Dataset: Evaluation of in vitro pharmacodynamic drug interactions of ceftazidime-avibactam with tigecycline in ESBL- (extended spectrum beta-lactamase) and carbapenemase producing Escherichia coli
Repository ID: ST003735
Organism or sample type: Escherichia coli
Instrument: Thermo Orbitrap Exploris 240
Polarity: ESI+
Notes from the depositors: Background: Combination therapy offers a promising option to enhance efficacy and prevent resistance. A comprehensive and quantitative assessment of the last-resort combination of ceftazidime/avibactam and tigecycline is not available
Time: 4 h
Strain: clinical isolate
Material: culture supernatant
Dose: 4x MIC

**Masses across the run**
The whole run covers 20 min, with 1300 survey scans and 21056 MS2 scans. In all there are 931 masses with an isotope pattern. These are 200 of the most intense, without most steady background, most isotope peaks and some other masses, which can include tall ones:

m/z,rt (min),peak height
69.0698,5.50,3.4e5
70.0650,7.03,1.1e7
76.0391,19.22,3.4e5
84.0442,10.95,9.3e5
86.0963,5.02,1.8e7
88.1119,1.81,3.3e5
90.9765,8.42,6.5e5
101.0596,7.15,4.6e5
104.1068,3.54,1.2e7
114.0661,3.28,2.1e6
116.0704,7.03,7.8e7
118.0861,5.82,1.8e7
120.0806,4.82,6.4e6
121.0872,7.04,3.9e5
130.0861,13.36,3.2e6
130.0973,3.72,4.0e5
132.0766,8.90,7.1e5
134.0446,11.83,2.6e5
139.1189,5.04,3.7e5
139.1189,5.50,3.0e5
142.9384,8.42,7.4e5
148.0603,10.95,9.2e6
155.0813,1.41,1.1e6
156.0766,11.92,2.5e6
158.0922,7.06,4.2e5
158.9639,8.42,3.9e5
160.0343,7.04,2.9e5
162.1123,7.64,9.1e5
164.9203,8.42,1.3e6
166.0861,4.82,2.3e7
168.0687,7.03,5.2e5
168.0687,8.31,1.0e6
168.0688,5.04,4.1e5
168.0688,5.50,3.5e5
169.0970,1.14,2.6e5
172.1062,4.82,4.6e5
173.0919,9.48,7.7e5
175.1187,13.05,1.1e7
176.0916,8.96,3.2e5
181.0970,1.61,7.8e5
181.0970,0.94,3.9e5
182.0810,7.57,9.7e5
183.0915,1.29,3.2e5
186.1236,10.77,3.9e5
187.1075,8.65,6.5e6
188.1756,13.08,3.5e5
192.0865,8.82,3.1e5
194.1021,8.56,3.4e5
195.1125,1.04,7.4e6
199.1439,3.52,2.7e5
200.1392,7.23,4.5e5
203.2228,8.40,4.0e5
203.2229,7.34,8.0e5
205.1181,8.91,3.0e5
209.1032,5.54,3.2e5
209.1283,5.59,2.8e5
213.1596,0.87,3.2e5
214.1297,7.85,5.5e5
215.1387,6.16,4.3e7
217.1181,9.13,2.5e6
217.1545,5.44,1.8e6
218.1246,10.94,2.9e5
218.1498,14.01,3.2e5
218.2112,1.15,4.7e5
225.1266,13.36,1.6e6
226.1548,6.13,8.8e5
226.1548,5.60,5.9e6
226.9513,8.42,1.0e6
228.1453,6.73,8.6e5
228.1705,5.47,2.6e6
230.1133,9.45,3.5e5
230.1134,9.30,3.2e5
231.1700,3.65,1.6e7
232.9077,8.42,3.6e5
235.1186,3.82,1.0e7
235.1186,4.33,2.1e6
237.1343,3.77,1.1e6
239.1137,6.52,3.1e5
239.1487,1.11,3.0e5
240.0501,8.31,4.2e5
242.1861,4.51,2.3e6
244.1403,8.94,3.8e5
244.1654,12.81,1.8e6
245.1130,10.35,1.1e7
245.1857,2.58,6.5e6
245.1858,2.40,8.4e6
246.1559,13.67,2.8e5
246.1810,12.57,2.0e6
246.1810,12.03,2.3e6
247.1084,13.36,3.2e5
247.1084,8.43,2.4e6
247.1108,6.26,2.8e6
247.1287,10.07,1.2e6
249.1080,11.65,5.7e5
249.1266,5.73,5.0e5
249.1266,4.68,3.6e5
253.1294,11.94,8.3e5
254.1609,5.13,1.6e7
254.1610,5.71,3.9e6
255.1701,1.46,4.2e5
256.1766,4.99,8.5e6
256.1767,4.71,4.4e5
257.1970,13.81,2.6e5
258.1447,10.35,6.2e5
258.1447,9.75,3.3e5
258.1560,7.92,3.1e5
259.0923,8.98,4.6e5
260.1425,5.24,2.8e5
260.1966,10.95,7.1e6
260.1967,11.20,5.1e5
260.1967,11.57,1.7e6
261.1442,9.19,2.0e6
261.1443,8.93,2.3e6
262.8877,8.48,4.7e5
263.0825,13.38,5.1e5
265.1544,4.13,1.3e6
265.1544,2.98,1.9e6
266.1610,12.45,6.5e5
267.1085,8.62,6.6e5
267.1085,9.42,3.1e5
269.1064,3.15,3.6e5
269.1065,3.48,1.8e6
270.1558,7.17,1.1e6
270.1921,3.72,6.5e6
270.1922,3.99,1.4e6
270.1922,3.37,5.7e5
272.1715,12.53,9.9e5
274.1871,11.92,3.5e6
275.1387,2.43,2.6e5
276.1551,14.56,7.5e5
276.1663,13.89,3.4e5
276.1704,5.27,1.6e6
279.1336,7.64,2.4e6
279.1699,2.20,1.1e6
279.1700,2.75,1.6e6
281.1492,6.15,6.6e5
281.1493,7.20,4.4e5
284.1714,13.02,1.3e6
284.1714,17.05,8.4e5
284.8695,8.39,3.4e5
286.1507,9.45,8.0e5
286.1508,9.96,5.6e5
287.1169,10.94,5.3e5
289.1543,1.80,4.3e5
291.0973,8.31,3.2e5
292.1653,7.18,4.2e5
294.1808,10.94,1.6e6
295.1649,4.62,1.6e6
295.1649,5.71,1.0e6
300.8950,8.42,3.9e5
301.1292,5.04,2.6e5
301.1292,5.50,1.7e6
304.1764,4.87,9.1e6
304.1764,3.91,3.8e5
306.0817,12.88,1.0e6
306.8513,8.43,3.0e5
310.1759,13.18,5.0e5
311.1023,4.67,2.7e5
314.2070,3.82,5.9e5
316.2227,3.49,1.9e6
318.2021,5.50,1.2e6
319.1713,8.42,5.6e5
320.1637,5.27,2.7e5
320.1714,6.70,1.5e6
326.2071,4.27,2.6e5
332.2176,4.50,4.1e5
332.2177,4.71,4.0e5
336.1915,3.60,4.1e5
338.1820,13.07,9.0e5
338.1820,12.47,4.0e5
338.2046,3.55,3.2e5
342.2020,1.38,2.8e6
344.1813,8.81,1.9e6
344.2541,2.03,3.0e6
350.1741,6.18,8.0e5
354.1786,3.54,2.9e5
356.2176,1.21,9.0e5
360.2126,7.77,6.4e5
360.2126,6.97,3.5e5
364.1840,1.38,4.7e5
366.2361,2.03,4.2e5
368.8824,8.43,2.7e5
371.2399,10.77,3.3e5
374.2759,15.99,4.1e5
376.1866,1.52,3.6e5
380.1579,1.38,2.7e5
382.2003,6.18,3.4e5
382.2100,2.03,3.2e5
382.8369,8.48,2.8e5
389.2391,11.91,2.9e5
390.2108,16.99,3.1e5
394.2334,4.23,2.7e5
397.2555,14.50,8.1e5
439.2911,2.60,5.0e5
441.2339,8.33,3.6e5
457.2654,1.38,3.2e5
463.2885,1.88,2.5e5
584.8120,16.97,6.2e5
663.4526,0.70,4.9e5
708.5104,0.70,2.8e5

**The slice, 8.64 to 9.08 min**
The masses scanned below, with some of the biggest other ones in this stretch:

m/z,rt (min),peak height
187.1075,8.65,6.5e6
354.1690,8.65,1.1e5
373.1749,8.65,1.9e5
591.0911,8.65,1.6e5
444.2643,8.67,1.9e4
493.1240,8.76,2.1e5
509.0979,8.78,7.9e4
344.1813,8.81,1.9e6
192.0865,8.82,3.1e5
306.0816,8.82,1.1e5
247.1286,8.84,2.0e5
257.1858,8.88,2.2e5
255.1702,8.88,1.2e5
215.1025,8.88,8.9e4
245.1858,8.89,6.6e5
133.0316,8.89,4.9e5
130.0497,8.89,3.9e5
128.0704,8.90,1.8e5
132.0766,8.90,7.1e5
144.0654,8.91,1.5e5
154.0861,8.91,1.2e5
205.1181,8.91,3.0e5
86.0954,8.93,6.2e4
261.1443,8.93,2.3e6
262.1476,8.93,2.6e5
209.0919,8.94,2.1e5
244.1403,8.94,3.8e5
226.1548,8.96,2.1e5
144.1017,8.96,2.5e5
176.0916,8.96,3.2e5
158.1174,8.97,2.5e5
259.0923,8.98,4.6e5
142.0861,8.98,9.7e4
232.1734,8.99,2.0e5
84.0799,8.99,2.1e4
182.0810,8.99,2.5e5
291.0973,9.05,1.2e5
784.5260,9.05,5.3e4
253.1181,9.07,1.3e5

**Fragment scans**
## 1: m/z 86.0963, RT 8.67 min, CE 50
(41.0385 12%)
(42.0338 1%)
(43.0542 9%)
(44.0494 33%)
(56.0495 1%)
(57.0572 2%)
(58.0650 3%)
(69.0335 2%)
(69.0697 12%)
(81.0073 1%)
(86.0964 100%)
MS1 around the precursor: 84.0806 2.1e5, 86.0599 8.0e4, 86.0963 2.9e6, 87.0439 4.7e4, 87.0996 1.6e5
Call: The ion is C5H12N+. Possibly formed in the source.
Peak formulas, by exact mass:
  m/z 41.0385 C3H5+ (C2H7N lost)
  m/z 43.0542 C3H7+ (C2H5N lost)
  m/z 44.0494 C2H6N+ (C3H6 lost)
  m/z 58.0650 C3H8N+ (C2H4 lost)
  m/z 69.0697 C5H9+ (NH3 lost)
  m/z 86.0964 C5H12N+ precursor

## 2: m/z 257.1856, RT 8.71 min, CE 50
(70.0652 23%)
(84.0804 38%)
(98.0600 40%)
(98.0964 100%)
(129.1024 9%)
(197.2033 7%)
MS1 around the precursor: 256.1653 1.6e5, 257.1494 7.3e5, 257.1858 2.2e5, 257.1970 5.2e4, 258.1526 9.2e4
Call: The ion is C13H25N2O3+.
Peak formulas, by exact mass:
  m/z 70.0652 C4H8N+
  m/z 84.0804 C5H10N+
  m/z 98.0600 C5H8NO+
  m/z 98.0964 C6H12N+
  m/z 129.1024 C6H13N2O+

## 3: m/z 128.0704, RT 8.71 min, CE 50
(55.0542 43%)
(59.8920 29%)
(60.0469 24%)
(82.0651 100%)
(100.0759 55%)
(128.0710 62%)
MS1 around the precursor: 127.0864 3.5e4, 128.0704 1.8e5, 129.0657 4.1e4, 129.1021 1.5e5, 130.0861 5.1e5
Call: The ion is C6H10NO2+.
Peak formulas, by exact mass:
  m/z 55.0542 C4H7+ (C2H3NO2 lost)
  m/z 82.0651 C5H8N+ (CH2O2 lost)
  m/z 100.0759 C5H10NO+ (CO lost)
  m/z 128.0710 C6H10NO2+ precursor

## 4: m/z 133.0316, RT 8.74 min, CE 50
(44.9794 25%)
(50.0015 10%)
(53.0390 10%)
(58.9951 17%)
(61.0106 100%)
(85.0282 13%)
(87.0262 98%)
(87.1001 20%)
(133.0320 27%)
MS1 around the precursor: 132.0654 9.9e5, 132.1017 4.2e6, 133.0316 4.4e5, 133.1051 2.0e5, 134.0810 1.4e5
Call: The ion is C5H9O2S+.
Peak formulas, by exact mass:
  m/z 44.9794 CHS+ (C4H8O2 lost)
  m/z 53.0390 C4H5+ (CH4O2S lost)
  m/z 58.9951 C2H3S+ (C3H6O2 lost)
  m/z 61.0106 C2H5S+ (C3H4O2 lost)
  m/z 85.0282 C4H5O2+ (CH4S lost)
  m/z 87.0262 C4H7S+ (CH2O2 lost)
  m/z 133.0320 C5H9O2S+ precursor

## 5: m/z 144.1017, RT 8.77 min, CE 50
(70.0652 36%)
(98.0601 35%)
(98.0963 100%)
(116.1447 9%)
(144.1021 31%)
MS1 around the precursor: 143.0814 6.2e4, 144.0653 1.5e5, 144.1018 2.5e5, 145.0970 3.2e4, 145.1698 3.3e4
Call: The ion is C7H14NO2+. Class: Carboxylic acids and derivatives.
Peak formulas, by exact mass:
  m/z 70.0652 C4H8N+ (C3H6O2 lost)
  m/z 98.0601 C5H8NO+ (C2H6O lost)
  m/z 98.0963 C6H12N+ (CH2O2 lost)
  m/z 144.1021 C7H14NO2+ precursor

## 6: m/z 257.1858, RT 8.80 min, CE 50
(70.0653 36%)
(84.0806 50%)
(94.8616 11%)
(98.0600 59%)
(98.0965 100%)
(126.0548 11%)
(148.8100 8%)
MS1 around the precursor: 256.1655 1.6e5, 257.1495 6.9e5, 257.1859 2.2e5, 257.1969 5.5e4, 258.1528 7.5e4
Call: The ion is C13H25N2O3+.
Peak formulas, by exact mass:
  m/z 70.0653 C4H8N+
  m/z 84.0806 C5H10N+
  m/z 98.0600 C5H8NO+
  m/z 98.0965 C6H12N+
  m/z 126.0548 C6H8NO2+

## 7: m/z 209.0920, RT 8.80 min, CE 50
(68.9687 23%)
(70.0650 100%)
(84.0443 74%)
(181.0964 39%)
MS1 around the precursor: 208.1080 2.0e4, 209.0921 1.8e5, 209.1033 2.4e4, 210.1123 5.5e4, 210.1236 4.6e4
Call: The ion is C10H13N2O3+.
Peak formulas, by exact mass:
  m/z 70.0650 C4H8N+
  m/z 84.0443 C4H6NO+
  m/z 181.0964 C9H13N2O2+ (CO lost)

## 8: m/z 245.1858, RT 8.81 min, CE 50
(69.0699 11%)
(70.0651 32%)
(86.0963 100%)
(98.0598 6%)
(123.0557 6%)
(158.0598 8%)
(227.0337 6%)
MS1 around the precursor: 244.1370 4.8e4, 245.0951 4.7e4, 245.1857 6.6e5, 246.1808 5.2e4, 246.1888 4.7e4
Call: Tentatively H-Leu-Ile-OH, CCC(C)C(NC(=O)C(N)CC(C)C)C(=O)O or a related isomer (C12H24N2O3, [M+H]+). Class: Carboxylic acids and derivatives.
Peak formulas, by exact mass:
  m/z 69.0699 C5H9+
  m/z 70.0651 C4H8N+
  m/z 86.0963 C5H12N+
  m/z 98.0598 C5H8NO+
  m/z 123.0557 C6H7N2O+

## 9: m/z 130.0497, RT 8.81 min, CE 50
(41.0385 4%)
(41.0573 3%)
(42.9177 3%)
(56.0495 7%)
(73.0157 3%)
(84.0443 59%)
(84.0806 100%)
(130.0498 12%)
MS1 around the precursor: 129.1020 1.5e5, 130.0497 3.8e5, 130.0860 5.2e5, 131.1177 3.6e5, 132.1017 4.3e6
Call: The ion is C5H8NO3+. Much of the strong signal is not assigned to this ion. The spectrum may be mixed.

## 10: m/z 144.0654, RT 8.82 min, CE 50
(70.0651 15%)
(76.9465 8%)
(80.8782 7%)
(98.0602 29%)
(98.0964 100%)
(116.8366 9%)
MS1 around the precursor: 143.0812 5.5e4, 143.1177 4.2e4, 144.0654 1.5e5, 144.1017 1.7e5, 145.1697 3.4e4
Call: C6H10NO3+; most likely C6H9NO3 as [M+H]+. No structure assigned. Much of the strong signal is not assigned to this ion. The spectrum may be mixed.

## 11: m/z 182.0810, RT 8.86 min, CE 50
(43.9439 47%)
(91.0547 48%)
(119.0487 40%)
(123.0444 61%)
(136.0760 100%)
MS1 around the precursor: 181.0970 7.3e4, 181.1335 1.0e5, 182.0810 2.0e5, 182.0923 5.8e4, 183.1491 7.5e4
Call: C9H12NO3+; most likely C9H11NO3 as [M+H]+. No structure assigned.
Peak formulas, by exact mass:
  m/z 91.0547 C7H7+ (C2H5NO3 lost)
  m/z 119.0487 C8H7O+ (CH5NO2 lost)
  m/z 123.0444 C7H7O2+ (C2H5NO lost)
  m/z 136.0760 C8H10NO+ (CH2O2 lost)
Chance of each structure for C9H11NO3 [M+H]+:
  Tyrosine, NC(Cc1ccc(O)cc1)C(=O)O 26%
  3-Hydroxyphenylalanine, NC(Cc1cccc(O)c1)C(=O)O 4%
  o-Tyrosine, NC(Cc1ccccc1O)C(=O)O 3%
  none of these 67%

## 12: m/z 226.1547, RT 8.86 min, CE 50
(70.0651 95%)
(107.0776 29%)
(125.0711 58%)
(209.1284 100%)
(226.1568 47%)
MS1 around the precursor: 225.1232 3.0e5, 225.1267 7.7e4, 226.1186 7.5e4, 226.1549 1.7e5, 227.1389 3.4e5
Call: The ion is C11H20N3O2+.
Peak formulas, by exact mass:
  m/z 70.0651 C4H8N+
  m/z 125.0711 C6H9N2O+
  m/z 209.1284 C11H17N2O2+ (NH3 lost)
  m/z 226.1568 C11H20N3O2+ precursor

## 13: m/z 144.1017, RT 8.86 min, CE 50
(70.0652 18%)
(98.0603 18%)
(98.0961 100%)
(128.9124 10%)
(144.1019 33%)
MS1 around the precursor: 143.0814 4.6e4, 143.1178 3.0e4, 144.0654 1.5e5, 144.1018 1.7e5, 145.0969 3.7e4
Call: The ion is C7H14NO2+. Class: Carboxylic acids and derivatives.
Peak formulas, by exact mass:
  m/z 70.0652 C4H8N+ (C3H6O2 lost)
  m/z 98.0603 C5H8NO+ (C2H6O lost)
  m/z 98.0961 C6H12N+ (CH2O2 lost)
  m/z 144.1019 C7H14NO2+ precursor

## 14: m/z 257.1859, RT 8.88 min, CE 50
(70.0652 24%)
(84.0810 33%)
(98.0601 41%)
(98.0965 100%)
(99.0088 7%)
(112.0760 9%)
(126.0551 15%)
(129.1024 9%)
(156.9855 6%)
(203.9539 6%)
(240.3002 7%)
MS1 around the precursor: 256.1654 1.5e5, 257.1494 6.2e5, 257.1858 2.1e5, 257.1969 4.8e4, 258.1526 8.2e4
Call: The ion is C13H25N2O3+.
Peak formulas, by exact mass:
  m/z 70.0652 C4H8N+
  m/z 84.0810 C5H10N+
  m/z 98.0601 C5H8NO+
  m/z 98.0965 C6H12N+
  m/z 112.0760 C6H10NO+
  m/z 126.0551 C6H8NO2+
  m/z 129.1024 C6H13N2O+

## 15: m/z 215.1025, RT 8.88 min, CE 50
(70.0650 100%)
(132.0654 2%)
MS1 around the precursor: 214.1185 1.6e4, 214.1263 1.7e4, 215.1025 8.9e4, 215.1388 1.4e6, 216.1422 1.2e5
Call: The ion is C9H15N2O4+. Class: Carboxylic acids and derivatives.
Peak formulas, by exact mass:
  m/z 70.0650 C4H8N+

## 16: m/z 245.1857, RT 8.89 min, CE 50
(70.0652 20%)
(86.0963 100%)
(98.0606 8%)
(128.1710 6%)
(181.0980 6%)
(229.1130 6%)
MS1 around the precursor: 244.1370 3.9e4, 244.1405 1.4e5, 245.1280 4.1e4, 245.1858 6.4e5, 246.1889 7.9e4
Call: Tentatively H-Leu-Ile-OH, CCC(C)C(NC(=O)C(N)CC(C)C)C(=O)O or a related isomer (C12H24N2O3, [M+H]+). Class: Carboxylic acids and derivatives.
Peak formulas, by exact mass:
  m/z 70.0652 C4H8N+
  m/z 86.0963 C5H12N+
  m/z 98.0606 C5H8NO+

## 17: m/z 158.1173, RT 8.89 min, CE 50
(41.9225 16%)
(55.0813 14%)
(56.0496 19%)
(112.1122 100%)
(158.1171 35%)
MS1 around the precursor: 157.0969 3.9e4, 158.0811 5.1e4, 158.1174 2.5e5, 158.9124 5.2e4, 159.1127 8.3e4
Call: C8H16NO2+; most likely C8H15NO2 as [M+H]+. No structure assigned. Class: Carboxylic acids and derivatives.
Peak formulas, by exact mass:
  m/z 56.0496 C3H6N+
  m/z 112.1122 C7H14N+ (CH2O2 lost)
  m/z 158.1171 C8H16NO2+ precursor

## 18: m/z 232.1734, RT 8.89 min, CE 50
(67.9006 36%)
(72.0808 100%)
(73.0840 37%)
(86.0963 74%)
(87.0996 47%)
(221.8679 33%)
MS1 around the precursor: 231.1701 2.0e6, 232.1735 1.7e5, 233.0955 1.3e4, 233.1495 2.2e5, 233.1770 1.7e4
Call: Tentatively ValylIsoleucine, CCC(C)C(NC(=O)C(N)C(C)C)C(=O)O or a related isomer (C11H22N2O3, [M+H]+). Class: Carboxylic acids and derivatives. What was isolated is the M+1 isotope of that ion.

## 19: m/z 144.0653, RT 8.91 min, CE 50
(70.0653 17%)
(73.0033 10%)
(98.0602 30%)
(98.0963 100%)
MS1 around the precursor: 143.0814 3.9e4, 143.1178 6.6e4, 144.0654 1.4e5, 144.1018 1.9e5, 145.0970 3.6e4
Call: C6H10NO3+; most likely C6H9NO3 as [M+H]+. No structure assigned. Much of the strong signal is not assigned to this ion. The spectrum may be mixed.

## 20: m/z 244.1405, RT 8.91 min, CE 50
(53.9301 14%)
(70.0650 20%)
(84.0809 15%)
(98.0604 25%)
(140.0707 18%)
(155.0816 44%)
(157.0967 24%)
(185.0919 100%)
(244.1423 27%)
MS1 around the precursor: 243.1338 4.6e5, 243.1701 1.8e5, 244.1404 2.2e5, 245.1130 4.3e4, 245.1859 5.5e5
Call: C9H18N5O3+; most likely C9H17N5O3 as [M+H]+. No structure assigned. Class: Carboxylic acids and derivatives.
Peak formulas, by exact mass:
  m/z 70.0650 C4H8N+
  m/z 84.0809 C5H10N+
  m/z 98.0604 C5H8NO+
  m/z 140.0707 C7H10NO2+
  m/z 155.0816 C7H11N2O2+ (C2H7N3O lost)
  m/z 157.0967 C7H13N2O2+ (C2H5N3O lost)
  m/z 185.0919 C8H13N2O3+ (CH5N3 lost)
  m/z 244.1423 C9H18N5O3+ precursor

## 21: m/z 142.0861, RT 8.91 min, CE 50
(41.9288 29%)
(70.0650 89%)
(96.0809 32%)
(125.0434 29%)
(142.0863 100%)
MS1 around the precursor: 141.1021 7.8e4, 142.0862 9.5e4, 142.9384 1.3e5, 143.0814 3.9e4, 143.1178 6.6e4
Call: C7H12NO2+; most likely C7H11NO2 as [M+H]+. No structure assigned.
Peak formulas, by exact mass:
  m/z 70.0650 C4H8N+ (C3H4O2 lost)
  m/z 96.0809 C6H10N+ (CH2O2 lost)
  m/z 142.0863 C7H12NO2+ precursor

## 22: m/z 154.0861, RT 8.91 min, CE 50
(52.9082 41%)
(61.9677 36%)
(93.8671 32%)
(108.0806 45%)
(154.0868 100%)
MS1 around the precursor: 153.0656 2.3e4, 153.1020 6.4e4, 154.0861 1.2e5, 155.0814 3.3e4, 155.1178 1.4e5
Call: C8H12NO2+; most likely C8H11NO2 as [M+H]+. No structure assigned.

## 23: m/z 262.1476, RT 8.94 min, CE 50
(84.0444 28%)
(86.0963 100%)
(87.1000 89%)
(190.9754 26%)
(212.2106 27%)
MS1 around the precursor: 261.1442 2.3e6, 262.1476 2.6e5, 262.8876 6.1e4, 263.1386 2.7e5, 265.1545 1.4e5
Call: The ion is C11H21N2O5+. What was isolated is the M+1 isotope of that ion.

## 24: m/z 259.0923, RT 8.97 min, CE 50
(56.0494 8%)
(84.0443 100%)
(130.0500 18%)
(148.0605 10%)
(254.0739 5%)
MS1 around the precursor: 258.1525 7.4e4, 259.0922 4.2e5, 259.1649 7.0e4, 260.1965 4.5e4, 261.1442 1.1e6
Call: The ion is C10H15N2O6+. Class: Carboxylic acids and derivatives.
Peak formulas, by exact mass:
  m/z 56.0494 C3H6N+
  m/z 84.0443 C4H6NO+
  m/z 130.0500 C5H8NO3+
  m/z 148.0605 C5H10NO4+
Chance of each structure:
  .gamma.-Glutamyl-L-glutamic Acid, NC(CCC(=O)NC(CCC(=O)O)C(=O)O)C(=O)O as [M+H-H2O]+ 16%
  PyroGlu-Glu, O=C(O)CCC(NC(=O)C1CCC(=O)N1)C(=O)O as [M+H]+ 10%
  none of these 74%

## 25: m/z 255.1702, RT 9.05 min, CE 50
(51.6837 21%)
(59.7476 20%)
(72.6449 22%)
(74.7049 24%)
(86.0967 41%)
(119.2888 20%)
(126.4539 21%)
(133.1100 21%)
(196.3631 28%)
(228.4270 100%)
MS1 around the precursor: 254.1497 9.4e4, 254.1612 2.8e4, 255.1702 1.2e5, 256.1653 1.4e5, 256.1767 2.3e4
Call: Ion formula probably C13H23N2O3+. A better scan would help confirm this. Much of the strong signal is not assigned to this ion.

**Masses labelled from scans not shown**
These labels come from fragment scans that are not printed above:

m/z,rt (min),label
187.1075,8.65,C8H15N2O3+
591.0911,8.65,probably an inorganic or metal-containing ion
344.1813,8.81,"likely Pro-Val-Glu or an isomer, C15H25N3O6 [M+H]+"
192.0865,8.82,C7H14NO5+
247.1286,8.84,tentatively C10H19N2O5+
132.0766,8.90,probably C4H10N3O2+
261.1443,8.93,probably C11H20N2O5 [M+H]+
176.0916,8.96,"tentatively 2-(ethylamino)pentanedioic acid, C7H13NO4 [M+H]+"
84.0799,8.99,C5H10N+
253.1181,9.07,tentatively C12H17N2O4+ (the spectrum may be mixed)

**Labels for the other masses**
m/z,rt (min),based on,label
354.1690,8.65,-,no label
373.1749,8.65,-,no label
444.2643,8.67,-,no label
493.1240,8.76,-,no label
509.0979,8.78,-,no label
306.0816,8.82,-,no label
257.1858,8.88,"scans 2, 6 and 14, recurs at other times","C13H25N2O3+ (perhaps background, or a peak's tail)"
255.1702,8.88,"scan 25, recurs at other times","tentatively C13H23N2O3+ (the spectrum may be mixed) (perhaps background, or a peak's tail)"
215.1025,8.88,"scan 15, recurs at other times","C9H15N2O4+ (perhaps background, or a peak's tail)"
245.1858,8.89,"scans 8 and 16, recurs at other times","tentatively H-Leu-Ile-OH or an isomer, C12H24N2O3 [M+H]+ (perhaps background, or a peak's tail)"
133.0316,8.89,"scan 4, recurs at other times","C5H9O2S+ (perhaps background, or a peak's tail)"
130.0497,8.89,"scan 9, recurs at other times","probably C5H8NO3+ (the spectrum may be mixed) (perhaps background, or a peak's tail)"
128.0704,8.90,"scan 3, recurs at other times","C6H10NO2+ (perhaps background, or a peak's tail)"
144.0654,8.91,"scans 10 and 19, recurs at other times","probably C6H9NO3 [M+H]+ (the spectrum may be mixed) (perhaps background, or a peak's tail)"
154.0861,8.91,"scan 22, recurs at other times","probably C8H11NO2 [M+H]+ (perhaps background, or a peak's tail)"
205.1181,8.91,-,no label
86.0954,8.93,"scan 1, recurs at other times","C5H12N+ (perhaps background, or a peak's tail)"
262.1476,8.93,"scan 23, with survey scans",probably an isotope peak of 261.1443
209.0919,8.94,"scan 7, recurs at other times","C10H13N2O3+ (perhaps background, or a peak's tail)"
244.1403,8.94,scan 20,probably C9H17N5O3 [M+H]+
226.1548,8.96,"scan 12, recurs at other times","C11H20N3O2+ (perhaps background, or a peak's tail)"
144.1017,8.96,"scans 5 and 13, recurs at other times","C7H14NO2+ (perhaps background, or a peak's tail)"
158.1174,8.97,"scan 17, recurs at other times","probably C8H15NO2 [M+H]+ (perhaps background, or a peak's tail)"
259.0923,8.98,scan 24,C10H15N2O6+
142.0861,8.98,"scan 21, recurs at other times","probably C7H11NO2 [M+H]+ (perhaps background, or a peak's tail)"
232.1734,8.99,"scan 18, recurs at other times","perhaps an isotope peak of C11H23N2O3+ (perhaps background, or a peak's tail)"
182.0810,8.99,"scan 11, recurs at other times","probably C9H11NO3 [M+H]+ (perhaps background, or a peak's tail)"
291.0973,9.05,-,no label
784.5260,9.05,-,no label